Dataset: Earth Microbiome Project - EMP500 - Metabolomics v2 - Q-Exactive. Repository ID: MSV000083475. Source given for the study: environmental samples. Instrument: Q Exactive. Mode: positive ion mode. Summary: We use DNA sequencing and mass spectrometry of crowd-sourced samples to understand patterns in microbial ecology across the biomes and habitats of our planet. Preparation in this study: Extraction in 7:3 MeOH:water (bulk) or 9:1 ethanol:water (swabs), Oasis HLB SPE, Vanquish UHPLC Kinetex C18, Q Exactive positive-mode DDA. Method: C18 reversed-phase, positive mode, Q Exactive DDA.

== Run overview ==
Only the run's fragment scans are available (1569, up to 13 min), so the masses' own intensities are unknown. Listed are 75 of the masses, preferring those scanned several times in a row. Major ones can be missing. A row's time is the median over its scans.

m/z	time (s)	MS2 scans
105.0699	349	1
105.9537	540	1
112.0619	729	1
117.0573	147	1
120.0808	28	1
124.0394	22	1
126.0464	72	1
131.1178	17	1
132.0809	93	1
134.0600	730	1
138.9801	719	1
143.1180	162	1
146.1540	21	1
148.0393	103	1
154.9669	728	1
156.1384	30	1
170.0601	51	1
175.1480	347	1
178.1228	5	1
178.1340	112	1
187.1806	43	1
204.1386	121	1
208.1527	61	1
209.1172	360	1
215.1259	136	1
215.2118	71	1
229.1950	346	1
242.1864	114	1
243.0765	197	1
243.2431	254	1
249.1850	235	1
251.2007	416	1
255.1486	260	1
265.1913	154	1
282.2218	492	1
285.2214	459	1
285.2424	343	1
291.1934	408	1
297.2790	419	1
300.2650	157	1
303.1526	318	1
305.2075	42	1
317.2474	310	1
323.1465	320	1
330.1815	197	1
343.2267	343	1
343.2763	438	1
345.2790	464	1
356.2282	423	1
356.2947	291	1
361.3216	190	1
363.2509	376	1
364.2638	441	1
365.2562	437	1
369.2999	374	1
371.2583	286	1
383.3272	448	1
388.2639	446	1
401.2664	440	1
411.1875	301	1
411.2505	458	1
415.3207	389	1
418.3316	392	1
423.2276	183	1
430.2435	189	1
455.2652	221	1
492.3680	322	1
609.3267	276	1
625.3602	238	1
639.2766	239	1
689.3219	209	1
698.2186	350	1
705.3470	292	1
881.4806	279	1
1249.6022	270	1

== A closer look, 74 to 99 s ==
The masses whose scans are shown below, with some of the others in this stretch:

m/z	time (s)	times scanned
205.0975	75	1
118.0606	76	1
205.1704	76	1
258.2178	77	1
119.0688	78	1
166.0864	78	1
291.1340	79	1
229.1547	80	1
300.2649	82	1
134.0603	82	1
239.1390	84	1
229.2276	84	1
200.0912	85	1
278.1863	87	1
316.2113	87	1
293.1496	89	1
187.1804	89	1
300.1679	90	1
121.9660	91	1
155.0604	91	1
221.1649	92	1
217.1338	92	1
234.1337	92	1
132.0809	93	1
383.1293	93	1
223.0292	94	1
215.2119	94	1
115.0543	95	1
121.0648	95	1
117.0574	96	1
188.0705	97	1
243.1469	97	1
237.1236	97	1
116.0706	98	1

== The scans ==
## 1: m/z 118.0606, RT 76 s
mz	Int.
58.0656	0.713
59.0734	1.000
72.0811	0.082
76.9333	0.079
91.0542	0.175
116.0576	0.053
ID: Not annotated.

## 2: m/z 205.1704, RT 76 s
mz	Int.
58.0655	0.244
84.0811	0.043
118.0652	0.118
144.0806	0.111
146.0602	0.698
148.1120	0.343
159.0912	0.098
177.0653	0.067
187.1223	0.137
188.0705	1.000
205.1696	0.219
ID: By mass alone: 148.1120 C10H14N+, 118.0652 C8H8N+, 58.0655 C3H8N+.

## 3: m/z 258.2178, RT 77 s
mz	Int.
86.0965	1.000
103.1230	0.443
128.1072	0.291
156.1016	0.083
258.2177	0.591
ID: C13H28N3O2+; most likely C13H27N3O2 as [M+H]+. No structure assigned. Confidence 0.98. Class: Carboxylic acids and derivatives.
Possible structures for C13H27N3O2 [M+H]+ (probability):
  CC(=O)NC(CC(C)C)C(=O)NCCCCCN (in silico) 0.10
  CCC(C)C(NC(C)=O)C(=O)NCCCCCN (in silico) 0.08
  not listed 0.82

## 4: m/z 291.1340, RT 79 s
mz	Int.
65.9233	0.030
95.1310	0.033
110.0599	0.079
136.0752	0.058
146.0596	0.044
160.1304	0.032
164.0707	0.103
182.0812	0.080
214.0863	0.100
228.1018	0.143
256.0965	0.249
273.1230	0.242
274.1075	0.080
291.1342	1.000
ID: C15H19N2O4+; most likely C15H18N2O4 as [M+H]+. No structure assigned. Confidence 0.82.

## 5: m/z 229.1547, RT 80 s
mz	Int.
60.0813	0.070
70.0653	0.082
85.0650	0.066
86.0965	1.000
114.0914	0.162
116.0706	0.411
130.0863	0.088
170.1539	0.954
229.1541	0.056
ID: C11H21N2O3+; most likely C11H20N2O3 as [M+H]+. No structure assigned. Confidence 0.96. Class: Carboxylic acids and derivatives.
Possible structures for C11H20N2O3 [M+H]+ (probability):
  Leucylproline, CC(C)CC(N)C(=O)N1CCCC1C(=O)O 0.21
  H-Ile-Pro-OH, CCC(C)C(N)C(=O)N1CCCC1C(=O)O 0.11
  not listed 0.68

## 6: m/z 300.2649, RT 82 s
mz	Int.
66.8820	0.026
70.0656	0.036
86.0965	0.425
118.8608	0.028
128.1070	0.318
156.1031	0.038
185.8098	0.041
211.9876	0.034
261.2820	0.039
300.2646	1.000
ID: Composition C16H34N3O2+; not identified further. Confidence 0.95. Class: Carboxylic acids and derivatives.

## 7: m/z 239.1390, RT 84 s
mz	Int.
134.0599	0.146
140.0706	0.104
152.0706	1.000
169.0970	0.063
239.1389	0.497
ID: C12H19N2O3+; most likely C12H18N2O3 as [M+H]+. No structure assigned. Confidence 0.99. Class: Pyridines and derivatives.
Possible structures for C12H18N2O3 [M+H]+ (probability):
  CCCC(=O)NCc1c(CO)cnc(C)c1O (in silico) 0.07
  Cc1ncc(CO)c(CNC(=O)C(C)C)c1O 0.05
  not listed 0.88

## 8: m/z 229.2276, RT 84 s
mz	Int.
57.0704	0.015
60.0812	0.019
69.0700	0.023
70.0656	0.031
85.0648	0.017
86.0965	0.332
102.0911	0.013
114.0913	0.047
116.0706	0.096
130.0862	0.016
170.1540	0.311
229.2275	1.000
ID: Composition C13H29N2O+; not identified further. Confidence 0.95.

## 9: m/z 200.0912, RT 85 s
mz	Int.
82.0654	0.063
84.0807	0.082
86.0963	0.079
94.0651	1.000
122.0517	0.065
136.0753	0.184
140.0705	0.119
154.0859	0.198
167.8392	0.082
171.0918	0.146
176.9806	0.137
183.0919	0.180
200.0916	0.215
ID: Precursor loses CH2O2 to 154.0859, C2H4O2 to 140.0705, CH2O2 + H2O to 136.0753. C9H14NO4+; most likely C9H13NO4 as [M+H]+. No structure assigned. Confidence 0.88.

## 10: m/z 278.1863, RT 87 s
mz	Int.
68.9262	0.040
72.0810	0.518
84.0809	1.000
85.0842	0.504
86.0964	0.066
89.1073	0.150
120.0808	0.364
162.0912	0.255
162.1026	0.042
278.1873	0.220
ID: Likely 2-acetamido-N-(4-aminobutyl)-3-phenylpropanamide, CC(=O)NC(Cc1ccccc1)C(=O)NCCCCN (C15H23N3O2, [M+H]+). Confidence 0.70. Class: Carboxylic acids and derivatives.
Possible structures for C15H23N3O2 [M+H]+ (probability):
  2-acetamido-N-(4-aminobutyl)-3-phenylpropanamide, CC(=O)NC(Cc1ccccc1)C(=O)NCCCCN 0.70
  not listed 0.30

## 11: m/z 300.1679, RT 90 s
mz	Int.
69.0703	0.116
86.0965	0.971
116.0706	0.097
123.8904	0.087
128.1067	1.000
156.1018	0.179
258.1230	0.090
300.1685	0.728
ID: Elutes with scan 10, and the two masses fit one molecule, C15H23N3O2, as [M+H]+ there and [M+Na]+ here. Tentatively 2-acetamido-N-(4-aminobutyl)-3-phenylpropanamide, CC(=O)NC(Cc1ccccc1)C(=O)NCCCCN (C15H23N3O2, [M+Na]+). Confidence 0.63. Class: Carboxylic acids and derivatives. Another ion of the same compound would help confirm this.

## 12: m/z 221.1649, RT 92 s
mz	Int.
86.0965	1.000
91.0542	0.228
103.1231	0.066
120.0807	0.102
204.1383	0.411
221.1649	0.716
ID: C13H21N2O+; most likely C13H20N2O as [M+H]+. No structure assigned. Confidence 0.99. Class: Benzene and substituted derivatives.
Possible structures for C13H20N2O [M+H]+ (probability):
  N-(5-aminopentyl)-2-phenylacetamide, NCCCCCNC(=O)Cc1ccccc1 (in silico) 0.23
  not listed 0.77

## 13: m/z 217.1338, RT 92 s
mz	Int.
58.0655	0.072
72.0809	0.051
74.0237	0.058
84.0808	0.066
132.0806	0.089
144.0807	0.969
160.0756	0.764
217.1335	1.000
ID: Composition C13H17N2O+; not identified further. Confidence 0.99.

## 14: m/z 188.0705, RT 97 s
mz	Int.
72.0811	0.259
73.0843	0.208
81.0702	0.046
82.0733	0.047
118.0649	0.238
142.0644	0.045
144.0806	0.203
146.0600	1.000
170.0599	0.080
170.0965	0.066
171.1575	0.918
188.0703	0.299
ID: Composition C11H10NO2+; not identified further. Confidence 1.00.

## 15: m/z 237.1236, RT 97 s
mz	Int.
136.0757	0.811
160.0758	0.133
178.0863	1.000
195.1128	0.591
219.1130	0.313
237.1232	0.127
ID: C12H17N2O3+; most likely C12H16N2O3 as [M+H]+. No structure assigned. Confidence 0.75.

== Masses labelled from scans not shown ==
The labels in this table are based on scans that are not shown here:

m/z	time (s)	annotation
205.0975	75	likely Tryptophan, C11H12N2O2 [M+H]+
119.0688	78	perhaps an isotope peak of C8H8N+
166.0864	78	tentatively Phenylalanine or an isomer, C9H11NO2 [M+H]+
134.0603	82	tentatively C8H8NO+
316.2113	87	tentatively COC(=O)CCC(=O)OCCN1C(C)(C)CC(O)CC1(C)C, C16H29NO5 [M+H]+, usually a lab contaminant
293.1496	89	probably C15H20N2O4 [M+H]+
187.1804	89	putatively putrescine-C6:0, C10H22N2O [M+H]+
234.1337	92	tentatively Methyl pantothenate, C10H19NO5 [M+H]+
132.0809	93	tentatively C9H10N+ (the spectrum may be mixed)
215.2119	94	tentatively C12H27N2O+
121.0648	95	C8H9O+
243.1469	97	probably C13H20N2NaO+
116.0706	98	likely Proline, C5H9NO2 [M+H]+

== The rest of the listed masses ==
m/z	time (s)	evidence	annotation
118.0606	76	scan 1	unknown
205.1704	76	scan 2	unknown
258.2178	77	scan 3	probably C13H27N3O2 [M+H]+
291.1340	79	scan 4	probably C15H18N2O4 [M+H]+
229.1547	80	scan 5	probably C11H20N2O3 [M+H]+
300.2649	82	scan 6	C16H34N3O2+
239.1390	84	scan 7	probably C12H18N2O3 [M+H]+
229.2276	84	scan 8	C13H29N2O+
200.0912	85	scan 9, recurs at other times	probably C9H13NO4 [M+H]+ (perhaps background, or a peak's tail)
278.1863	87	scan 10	likely 2-acetamido-N-(4-aminobutyl)-3-phenylpropanamide, C15H23N3O2 [M+H]+
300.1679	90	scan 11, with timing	probably [M+Na]+ of the molecule that gives 278.1863 (C15H23N3O2)
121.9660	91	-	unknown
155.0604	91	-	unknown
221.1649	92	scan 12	probably C13H20N2O [M+H]+
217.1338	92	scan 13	C13H17N2O+
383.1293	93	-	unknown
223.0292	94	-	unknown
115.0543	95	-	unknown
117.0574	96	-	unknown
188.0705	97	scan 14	C11H10NO2+
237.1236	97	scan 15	probably C12H16N2O3 [M+H]+

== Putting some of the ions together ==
- At 87 s, 2 masses probably come from one molecule, likely 2-acetamido-N-(4-aminobutyl)-3-phenylpropanamide (C15H23N3O2): 278.1863 [M+H]+ and 300.1679 [M+Na]+.